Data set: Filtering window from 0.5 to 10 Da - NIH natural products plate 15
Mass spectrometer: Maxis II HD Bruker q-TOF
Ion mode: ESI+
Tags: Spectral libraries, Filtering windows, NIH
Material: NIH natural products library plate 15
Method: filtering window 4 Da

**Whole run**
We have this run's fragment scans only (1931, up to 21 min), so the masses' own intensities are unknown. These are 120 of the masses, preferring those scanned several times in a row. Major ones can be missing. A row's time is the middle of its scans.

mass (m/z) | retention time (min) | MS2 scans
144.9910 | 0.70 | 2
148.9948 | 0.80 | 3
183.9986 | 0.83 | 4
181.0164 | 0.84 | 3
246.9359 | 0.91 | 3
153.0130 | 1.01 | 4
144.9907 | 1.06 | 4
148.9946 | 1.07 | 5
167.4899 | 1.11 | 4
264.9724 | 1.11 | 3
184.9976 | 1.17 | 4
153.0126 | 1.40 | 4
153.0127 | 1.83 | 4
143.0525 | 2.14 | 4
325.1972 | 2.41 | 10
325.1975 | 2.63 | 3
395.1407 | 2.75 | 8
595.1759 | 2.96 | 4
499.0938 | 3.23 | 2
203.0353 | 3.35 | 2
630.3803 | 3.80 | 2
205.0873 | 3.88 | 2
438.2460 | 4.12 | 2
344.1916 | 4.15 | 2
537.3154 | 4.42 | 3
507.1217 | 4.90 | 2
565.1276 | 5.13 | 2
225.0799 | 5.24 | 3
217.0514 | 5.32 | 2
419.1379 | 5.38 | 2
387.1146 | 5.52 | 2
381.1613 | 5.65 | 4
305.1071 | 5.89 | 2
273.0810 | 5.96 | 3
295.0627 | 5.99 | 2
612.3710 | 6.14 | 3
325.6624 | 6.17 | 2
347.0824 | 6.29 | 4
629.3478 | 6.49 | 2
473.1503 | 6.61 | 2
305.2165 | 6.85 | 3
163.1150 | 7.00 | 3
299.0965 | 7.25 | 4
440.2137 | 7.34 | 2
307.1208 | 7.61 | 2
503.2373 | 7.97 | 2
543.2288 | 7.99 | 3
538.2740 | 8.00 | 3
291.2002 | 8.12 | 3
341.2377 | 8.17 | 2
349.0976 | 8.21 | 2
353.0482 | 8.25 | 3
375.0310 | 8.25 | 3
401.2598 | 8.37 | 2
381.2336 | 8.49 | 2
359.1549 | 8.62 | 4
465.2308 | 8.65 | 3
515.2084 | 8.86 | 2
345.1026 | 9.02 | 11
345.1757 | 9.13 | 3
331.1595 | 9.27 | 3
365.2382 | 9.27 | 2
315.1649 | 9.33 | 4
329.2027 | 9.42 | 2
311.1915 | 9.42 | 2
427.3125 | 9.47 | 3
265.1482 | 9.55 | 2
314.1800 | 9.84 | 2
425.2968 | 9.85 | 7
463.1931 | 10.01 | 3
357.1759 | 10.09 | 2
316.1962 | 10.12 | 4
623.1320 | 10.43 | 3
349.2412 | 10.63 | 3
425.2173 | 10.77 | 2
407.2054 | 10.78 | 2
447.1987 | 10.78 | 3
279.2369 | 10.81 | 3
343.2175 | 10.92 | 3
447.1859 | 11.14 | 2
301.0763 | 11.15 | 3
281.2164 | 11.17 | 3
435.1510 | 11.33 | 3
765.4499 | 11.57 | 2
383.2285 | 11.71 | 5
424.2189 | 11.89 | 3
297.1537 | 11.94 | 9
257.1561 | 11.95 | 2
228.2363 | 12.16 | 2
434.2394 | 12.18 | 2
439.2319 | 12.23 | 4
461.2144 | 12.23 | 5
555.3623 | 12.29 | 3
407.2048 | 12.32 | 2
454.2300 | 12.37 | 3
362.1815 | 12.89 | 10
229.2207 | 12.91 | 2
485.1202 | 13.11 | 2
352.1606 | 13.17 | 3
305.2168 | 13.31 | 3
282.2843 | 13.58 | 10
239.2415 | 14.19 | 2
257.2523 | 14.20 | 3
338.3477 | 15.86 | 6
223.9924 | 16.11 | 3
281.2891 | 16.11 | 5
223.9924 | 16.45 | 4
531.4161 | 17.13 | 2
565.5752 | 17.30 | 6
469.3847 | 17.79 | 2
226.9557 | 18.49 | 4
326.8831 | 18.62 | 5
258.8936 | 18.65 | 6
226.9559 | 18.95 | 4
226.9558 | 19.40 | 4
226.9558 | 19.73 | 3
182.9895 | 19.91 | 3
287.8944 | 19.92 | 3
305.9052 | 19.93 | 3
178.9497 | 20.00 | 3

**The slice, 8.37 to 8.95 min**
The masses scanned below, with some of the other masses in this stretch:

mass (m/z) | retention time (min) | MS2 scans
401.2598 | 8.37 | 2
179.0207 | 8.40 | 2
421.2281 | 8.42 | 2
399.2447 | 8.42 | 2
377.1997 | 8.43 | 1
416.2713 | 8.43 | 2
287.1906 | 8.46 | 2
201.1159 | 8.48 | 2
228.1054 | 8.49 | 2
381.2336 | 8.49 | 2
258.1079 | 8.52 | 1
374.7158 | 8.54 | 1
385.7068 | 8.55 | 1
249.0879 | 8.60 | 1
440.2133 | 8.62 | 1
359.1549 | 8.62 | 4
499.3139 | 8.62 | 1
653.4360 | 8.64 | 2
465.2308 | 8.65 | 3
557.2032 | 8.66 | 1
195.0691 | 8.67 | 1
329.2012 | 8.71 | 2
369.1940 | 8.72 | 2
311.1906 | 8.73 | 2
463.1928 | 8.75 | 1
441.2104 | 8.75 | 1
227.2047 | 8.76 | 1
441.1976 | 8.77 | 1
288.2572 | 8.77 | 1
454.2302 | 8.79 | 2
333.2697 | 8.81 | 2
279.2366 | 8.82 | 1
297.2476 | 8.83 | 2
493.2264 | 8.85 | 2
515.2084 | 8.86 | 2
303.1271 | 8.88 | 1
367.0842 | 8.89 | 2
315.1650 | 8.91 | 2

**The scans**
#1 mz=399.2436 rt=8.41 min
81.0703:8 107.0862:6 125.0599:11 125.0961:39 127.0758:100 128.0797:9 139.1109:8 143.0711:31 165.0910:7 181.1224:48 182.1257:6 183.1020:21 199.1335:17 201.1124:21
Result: [M+H]+ of C21H34O7, probably CCC(CC1CCC(C(C)C(=O)O)O1)OC(=O)C(C)C1CCC(CC(C)=O)O1. Estimated probability 0.82. Likely class: Carboxylic acids and derivatives.
Fragment ions:
  m/z 81.0703 C6H9+
  m/z 107.0862 C8H11+
  m/z 125.0599 C7H9O2+
  m/z 125.0961 C8H13O+
  m/z 127.0758 C7H11O2+ (piece *C1CCC(CC(C)=O)O1)
  m/z 139.1109 C9H15O+
  m/z 143.0711 C7H11O3+ (piece *C1CCC(C(C)C(=O)O)O1)
  m/z 165.0910 C10H13O2+
  m/z 181.1224 C11H17O2+
  m/z 183.1020 C10H15O3+ (piece *C(=O)C(C)C1CCC(CC(C)=O)O1)
  m/z 199.1335 C11H19O3+ (piece *C(CC)CC1CCC(C(C)C(=O)O)O1)
  m/z 201.1124 C10H17O4+ (piece *OC(=O)C(C)C1CCC(CC(C)=O)O1)
Ranked candidates for C21H34O7 [M+H]+:
  82% CCC(CC1CCC(C(C)C(=O)O)O1)OC(=O)C(C)C1CCC(CC(C)=O)O1
  18% none of these

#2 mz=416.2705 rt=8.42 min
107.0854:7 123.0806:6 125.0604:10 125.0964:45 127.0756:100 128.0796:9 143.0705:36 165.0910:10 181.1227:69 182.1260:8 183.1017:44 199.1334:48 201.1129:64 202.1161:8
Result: Appears at about the same time as scan 1, and the two masses fit one molecule, C21H34O7, as [M+H]+ there and [M+NH4]+ here. Tentatively CCC(CC1CCC(C(C)C(=O)O)O1)OC(=O)C(C)C1CCC(CC(C)=O)O1 (C21H34O7, [M+NH4]+). A better scan would help confirm this. Estimated probability 0.55.
Fragment ions:
  m/z 107.0854 C8H11+
  m/z 123.0806 C8H11O+
  m/z 125.0604 C7H9O2+
  m/z 125.0964 C8H13O+
  m/z 127.0756 C7H11O2+
  m/z 143.0705 C7H11O3+
  m/z 165.0910 C10H13O2+
  m/z 181.1227 C11H17O2+
  m/z 183.1017 C10H15O3+
  m/z 199.1334 C11H19O3+
  m/z 201.1129 C10H17O4+
Ranked candidates for C21H34O7 [M+NH4]+:
  55% CCC(CC1CCC(C(C)C(=O)O)O1)OC(=O)C(C)C1CCC(CC(C)=O)O1
  45% none of these

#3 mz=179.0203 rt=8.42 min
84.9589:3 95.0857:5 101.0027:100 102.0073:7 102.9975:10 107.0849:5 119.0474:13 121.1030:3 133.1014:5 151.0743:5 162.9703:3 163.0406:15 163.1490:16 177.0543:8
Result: Not annotated.

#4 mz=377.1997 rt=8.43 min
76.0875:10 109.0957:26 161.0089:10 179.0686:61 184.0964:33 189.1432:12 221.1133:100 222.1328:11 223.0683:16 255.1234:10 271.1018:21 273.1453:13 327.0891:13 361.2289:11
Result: Fragments with one fitting formula: 76.0875 C2H10N3+.

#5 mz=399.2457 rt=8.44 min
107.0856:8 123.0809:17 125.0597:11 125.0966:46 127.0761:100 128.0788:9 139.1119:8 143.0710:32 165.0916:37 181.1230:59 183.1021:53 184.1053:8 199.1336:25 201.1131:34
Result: Fragments with one fitting formula: 107.0856 C8H11+.

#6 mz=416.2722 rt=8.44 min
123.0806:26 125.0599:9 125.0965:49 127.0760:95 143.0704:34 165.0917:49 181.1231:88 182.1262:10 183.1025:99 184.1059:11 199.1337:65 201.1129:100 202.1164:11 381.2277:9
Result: Comes out with scan 1, and the two masses fit one molecule, C21H34O7, as [M+H]+ there and [M+NH4]+ here. Without that clue: No confident match or formula.

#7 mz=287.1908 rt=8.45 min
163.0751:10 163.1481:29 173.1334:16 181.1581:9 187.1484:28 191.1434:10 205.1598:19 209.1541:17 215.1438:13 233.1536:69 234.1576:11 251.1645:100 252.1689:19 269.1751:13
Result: Unknown.

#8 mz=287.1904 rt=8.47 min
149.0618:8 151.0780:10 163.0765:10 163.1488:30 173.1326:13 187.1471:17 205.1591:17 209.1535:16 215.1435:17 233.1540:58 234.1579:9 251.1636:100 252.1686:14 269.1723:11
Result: Fragments with one fitting formula: 163.1488 C12H19+.

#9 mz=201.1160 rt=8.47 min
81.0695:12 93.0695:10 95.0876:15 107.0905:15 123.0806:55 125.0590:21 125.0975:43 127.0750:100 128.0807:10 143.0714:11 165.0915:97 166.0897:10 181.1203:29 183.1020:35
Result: Not annotated.

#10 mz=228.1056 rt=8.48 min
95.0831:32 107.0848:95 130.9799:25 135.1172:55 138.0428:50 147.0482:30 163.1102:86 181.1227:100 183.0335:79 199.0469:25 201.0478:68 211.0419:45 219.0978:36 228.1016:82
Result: Fragments with one fitting formula: 135.1172 C10H15+.

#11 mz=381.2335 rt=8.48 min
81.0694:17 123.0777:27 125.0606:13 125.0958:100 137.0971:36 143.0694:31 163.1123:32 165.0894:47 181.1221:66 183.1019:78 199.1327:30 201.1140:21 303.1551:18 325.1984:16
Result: Fragments with one fitting formula: 137.0971 C9H13O+.

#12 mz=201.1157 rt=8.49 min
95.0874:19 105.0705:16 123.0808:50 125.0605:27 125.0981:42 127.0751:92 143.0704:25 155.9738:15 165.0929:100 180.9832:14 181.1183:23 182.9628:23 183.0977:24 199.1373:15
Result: Mass differences fit 2 H2O to 165.0929.

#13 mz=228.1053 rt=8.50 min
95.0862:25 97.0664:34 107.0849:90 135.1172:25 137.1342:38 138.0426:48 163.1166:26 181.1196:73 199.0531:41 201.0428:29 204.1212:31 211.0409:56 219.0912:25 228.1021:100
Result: Fragments with one fitting formula: 135.1172 C10H15+, 95.0862 C7H11+.

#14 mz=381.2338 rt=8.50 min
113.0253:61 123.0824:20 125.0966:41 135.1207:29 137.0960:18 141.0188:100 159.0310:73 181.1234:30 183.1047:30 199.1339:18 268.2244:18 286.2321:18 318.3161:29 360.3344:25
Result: No confident match or formula.

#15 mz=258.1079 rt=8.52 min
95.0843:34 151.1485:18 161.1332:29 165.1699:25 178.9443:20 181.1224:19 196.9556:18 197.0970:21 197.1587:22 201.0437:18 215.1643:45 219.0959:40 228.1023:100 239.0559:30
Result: Unassigned.

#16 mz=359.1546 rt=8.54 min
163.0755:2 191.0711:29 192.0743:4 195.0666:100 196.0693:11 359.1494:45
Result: [M+H]+ of C20H22O6; a weak lead is COc1cc(OC)c(C(=O)C=Cc2ccc(OC)c(OC)c2)c(OC)c1 or something close to it. Estimated probability 0.52.
Fragment ions:
  m/z 191.0711 C11H11O3+
  m/z 195.0666 C10H11O4+
  m/z 359.1494 precursor

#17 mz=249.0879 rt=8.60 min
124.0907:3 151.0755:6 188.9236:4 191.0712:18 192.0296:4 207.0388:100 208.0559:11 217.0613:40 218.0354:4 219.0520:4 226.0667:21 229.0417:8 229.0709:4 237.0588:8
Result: Formula candidates: C12H13N2O4+ 0.76. Top candidate: [M+H]+ of C12H12N2O4. If C12H13N2O4+: assigned product ions: 217.0613 C11H9N2O3+, 207.0388 C9H7N2O4+, 192.0296 C9H6NO4+, 191.0712 C11H11O3+, 151.0755 C9H11O2+. Mass differences fit CH4O to 217.0613, C3H6 to 207.0388.

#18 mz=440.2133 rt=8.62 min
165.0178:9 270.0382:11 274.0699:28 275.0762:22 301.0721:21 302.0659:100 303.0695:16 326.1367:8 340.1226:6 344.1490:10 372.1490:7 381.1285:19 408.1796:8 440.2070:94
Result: Best ion formula, uncertain: C25H30NO6+. Estimated probability 0.86.
Fragment ions:
  m/z 165.0178 C8H5O4+
  m/z 270.0382 C14H8NO5+
  m/z 274.0699 C14H12NO5+
  m/z 301.0721 C16H13O6+
  m/z 302.0659 C15H12NO6+
  m/z 326.1367 C19H20NO4+
  m/z 344.1490 C19H22NO5+
  m/z 408.1796 C24H26NO5+
  m/z 440.2070 precursor

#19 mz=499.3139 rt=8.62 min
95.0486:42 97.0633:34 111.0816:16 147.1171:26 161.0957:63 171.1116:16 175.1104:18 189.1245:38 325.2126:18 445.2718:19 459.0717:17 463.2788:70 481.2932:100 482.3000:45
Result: Fragments with one fitting formula: 147.1171 C11H15+, 111.0816 C7H11O+.

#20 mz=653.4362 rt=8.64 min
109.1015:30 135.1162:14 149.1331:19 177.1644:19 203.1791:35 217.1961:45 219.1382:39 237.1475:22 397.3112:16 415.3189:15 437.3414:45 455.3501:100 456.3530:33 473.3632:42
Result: Fragments with one fitting formula: 149.1331 C11H17+, 109.1015 C8H13+.

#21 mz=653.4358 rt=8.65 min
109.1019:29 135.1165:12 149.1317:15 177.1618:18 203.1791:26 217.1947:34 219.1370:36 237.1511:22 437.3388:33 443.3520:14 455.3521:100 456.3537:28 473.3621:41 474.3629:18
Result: Fragments with one fitting formula: 109.1019 C8H13+.

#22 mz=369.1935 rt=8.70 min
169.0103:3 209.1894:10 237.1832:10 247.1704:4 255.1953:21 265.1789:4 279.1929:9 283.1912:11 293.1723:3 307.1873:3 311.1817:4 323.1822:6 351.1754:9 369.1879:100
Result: [M+Na]+ of C17H30O7; a weak lead is 3-Hydroxytetradecane-1,3,4-tricarboxylate, CCCCCCCCCCC(C(=O)O)C(O)(CCC(=O)O)C(=O)O or something close to it. Estimated probability 0.67. Likely class: Carboxylic acids and derivatives.
Fragment ions:
  m/z 169.0103 C5H6NaO5+
  m/z 237.1832 C13H26NaO2+
  m/z 247.1704 C16H23O2+
  m/z 279.1929 C15H28NaO3+
  m/z 283.1912 C16H27O4+
  m/z 293.1723 C15H26NaO4+
  m/z 307.1873 C16H28NaO4+
  m/z 311.1817 C15H28NaO5+
  m/z 323.1822 C16H28NaO5+
  m/z 369.1879 precursor
Ranked candidates for C17H30O7 [M+Na]+:
  44% 3-Hydroxytetradecane-1,3,4-tricarboxylate, CCCCCCCCCCC(C(=O)O)C(O)(CCC(=O)O)C(=O)O
  13% 2-hydroxytetradecane-1,2,3-tricarboxylic acid, CCCCCCCCCCCC(C(=O)O)C(O)(CC(=O)O)C(=O)O
  6% 2,3-dihydroxy-2-tridecanoylbutanedioic acid, CCCCCCCCCCCCC(=O)C(O)(C(=O)O)C(O)C(=O)O
  4% 2-hydroxy-2-(2-oxo-2-undecoxyethyl)butanedioic acid, CCCCCCCCCCCOC(=O)CC(O)(CC(=O)O)C(=O)O
  3% 1-dodecoxyethane-1,1,2-tricarboxylic acid, CCCCCCCCCCCCOC(CC(=O)O)(C(=O)O)C(=O)O
  30% none of these

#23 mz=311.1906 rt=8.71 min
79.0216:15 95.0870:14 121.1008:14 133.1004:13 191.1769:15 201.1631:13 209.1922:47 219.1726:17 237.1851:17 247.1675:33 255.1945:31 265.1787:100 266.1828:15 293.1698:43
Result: Elutes with scan 22, and together they fit one molecule, C17H30O7, as [M+Na]+ there and [M+H-2H2O]+ here. Going by this scan only: Fragments with one fitting formula: 95.0870 C7H11+.

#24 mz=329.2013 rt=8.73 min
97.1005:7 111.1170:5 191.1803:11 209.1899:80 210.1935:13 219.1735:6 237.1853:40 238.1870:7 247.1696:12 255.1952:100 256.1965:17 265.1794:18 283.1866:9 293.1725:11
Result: Elutes with scan 22, and together they fit one molecule, C17H30O7, as [M+Na]+ there and [M+H-H2O]+ here. Without that clue: Fragments with one fitting formula: 111.1170 C8H15+, 97.1005 C7H13+.

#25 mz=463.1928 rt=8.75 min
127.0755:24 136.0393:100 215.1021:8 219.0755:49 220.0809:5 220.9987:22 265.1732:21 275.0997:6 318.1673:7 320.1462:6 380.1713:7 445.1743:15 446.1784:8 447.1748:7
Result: Formula candidates: C23H31N2O6S+ 0.09.

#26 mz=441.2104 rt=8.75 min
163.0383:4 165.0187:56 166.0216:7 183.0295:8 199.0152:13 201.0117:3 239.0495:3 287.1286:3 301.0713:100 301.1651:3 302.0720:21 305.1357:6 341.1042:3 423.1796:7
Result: Best ion formula, uncertain: C23H34ClO6+. A better scan would help confirm this. Some main peaks are unassigned, so the spectrum may be mixed.

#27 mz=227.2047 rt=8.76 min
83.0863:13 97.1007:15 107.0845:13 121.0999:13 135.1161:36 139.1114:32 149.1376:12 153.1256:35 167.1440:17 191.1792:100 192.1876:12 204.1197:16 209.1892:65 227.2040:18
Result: No annotation.

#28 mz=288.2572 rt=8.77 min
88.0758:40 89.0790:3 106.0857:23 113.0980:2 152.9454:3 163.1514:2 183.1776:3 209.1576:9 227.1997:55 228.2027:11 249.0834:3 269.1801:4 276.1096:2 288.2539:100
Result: [M+H]+ of C16H33NO3; a weak lead is Lauryl diethanolamide, CCCCCCCCCCCC(=O)N(CCO)CCO or something close to it. A better scan would help confirm this. Estimated probability 0.53.
Fragment ions:
  m/z 88.0758 C4H10NO+
  m/z 106.0857 C4H12NO2+
  m/z 227.1997 C14H27O2+
  m/z 288.2539 precursor

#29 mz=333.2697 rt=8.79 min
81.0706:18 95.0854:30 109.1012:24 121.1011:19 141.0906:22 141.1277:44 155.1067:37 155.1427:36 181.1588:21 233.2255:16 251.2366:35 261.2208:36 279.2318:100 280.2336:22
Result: Fragments with one fitting formula: 121.1011 C9H13+, 109.1012 C8H13+, 95.0854 C7H11+, 81.0706 C6H9+.

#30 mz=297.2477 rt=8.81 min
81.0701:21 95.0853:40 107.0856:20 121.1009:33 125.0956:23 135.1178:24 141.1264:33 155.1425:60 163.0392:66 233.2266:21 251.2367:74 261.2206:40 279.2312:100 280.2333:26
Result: Fragments with one fitting formula: 95.0853 C7H11+, 81.0701 C6H9+.

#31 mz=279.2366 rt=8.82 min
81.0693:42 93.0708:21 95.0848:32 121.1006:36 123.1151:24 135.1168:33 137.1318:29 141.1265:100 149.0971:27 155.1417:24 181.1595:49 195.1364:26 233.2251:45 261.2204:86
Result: Unassigned.

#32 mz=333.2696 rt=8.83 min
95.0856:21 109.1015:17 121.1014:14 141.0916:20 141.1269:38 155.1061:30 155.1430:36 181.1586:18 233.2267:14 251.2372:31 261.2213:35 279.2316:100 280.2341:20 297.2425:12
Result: Fragments with one fitting formula: 121.1014 C9H13+, 109.1015 C8H13+, 95.0856 C7H11+.

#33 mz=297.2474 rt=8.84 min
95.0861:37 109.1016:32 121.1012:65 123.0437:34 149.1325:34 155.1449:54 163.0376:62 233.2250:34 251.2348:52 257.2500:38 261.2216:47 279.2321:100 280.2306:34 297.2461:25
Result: Fragments with one fitting formula: 95.0861 C7H11+.

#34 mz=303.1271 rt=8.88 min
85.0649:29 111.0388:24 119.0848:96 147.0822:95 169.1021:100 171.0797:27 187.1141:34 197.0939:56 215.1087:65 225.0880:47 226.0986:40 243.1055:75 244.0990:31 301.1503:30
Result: Best ion formula, uncertain: C17H19O5+. A better scan would help confirm this. Some main peaks are unassigned, so the spectrum may be mixed.

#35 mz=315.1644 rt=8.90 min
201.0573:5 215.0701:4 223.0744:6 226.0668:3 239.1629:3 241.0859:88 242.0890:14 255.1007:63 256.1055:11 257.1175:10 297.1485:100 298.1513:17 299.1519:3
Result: Tentatively C=CC(C)(C)c1cc2cc3c(cc2oc1=O)OC(C(C)(C)O)C3 (C19H22O4, [M+H]+). Estimated probability 0.56. Likely class: Coumarins and derivatives.
Fragment ions:
  m/z 241.0859 C15H13O3+
  m/z 255.1007 C16H15O3+
  m/z 257.1175 C16H17O3+
  m/z 297.1485 C19H21O3+
Ranked candidates for C19H22O4 [M+H]+:
  56% C=CC(C)(C)c1cc2cc3c(cc2oc1=O)OC(C(C)(C)O)C3
  5% C=CC(C)(C)c1cc2ccc3c(c2oc1=O)CC(C(C)(C)O)O3
  39% none of these

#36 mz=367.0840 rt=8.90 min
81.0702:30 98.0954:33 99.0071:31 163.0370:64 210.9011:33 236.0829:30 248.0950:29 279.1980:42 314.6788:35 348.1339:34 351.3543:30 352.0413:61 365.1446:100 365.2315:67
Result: Best ion formula, uncertain: C18H16NaO7+. A better scan would help confirm this.

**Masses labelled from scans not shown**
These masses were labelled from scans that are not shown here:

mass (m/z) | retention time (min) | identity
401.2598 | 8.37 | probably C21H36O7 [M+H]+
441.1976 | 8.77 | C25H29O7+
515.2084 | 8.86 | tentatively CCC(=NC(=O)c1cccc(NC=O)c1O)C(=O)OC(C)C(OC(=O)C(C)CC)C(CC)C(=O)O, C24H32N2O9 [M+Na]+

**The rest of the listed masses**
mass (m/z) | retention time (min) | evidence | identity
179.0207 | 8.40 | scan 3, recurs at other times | unknown (perhaps background, or a peak's tail)
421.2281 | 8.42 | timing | probably [M+Na]+ of the molecule that gives 399.2447 (C21H34O7)
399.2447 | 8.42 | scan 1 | likely CCC(CC1CCC(C(C)C(=O)O)O1)OC(=O)C(C)C1CCC(CC(C)=O)O1, C21H34O7 [M+H]+
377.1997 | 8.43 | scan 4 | unknown
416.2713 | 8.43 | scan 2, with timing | probably [M+NH4]+ of the molecule that gives 399.2447 (C21H34O7)
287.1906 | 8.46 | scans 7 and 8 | unknown
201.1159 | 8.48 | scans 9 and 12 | unknown
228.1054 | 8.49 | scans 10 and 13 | unknown
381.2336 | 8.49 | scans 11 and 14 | unknown
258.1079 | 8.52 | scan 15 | unknown
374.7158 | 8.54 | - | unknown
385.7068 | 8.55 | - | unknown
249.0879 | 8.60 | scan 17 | unknown
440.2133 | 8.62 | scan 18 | tentatively C25H30NO6+
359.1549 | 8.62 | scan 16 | tentatively COc1cc(OC)c(C(=O)C=Cc2ccc(OC)c(OC)c2)c(OC)c1 or an isomer, C20H22O6 [M+H]+
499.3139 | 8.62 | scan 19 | unknown
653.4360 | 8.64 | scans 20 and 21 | unknown
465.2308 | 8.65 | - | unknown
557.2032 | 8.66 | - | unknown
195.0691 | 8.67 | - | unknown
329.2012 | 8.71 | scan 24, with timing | probably [M+H-H2O]+ of the molecule that gives 369.1940 (tentatively 3-Hydroxytetradecane-1,3,4-tricarboxylate or an isomer)
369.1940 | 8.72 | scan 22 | tentatively 3-Hydroxytetradecane-1,3,4-tricarboxylate or an isomer, C17H30O7 [M+Na]+
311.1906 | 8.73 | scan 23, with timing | probably [M+H-2H2O]+ of the molecule that gives 369.1940 (tentatively 3-Hydroxytetradecane-1,3,4-tricarboxylate or an isomer)
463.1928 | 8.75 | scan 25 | unknown
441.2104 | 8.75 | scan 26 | tentatively C23H34ClO6+ (the spectrum may be mixed)
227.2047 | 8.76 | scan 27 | unknown
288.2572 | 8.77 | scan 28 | tentatively Lauryl diethanolamide or an isomer, C16H33NO3 [M+H]+, usually a lab contaminant
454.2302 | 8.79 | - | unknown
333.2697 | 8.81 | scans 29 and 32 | unknown
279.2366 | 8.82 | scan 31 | unknown
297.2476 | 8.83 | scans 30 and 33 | unknown
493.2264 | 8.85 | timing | probably [M+H]+ of the molecule that gives 515.2084 (C24H32N2O9)
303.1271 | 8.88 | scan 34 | tentatively C17H19O5+ (the spectrum may be mixed)
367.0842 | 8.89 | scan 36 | tentatively C18H16NaO7+
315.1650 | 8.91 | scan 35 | tentatively C=CC(C)(C)c1cc2cc3c(cc2oc1=O)OC(C(C)(C)O)C3, C19H22O4 [M+H]+

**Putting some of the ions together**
- At 8.42 min, 3 masses probably come from one molecule, likely CCC(CC1CCC(C(C)C(=O)O)O1)OC(=O)C(C)C1CCC(CC(C)=O)O1 (C21H34O7): 399.2447 [M+H]+, 421.2281 [M+Na]+ and 416.2713 [M+NH4]+.
- At 8.72 min, 3 masses probably come from one molecule, tentatively 3-Hydroxytetradecane-1,3,4-tricarboxylate or an isomer (C17H30O7): 369.1940 [M+Na]+, 329.2012 [M+H-H2O]+ and 311.1906 [M+H-2H2O]+.
- At 8.86 min, 2 masses probably come from one molecule, tentatively CCC(=NC(=O)c1cccc(NC=O)c1O)C(=O)OC(C)C(OC(=O)C(C)CC)C(CC)C(=O)O (C24H32N2O9): 515.2084 [M+Na]+ and 493.2264 [M+H]+.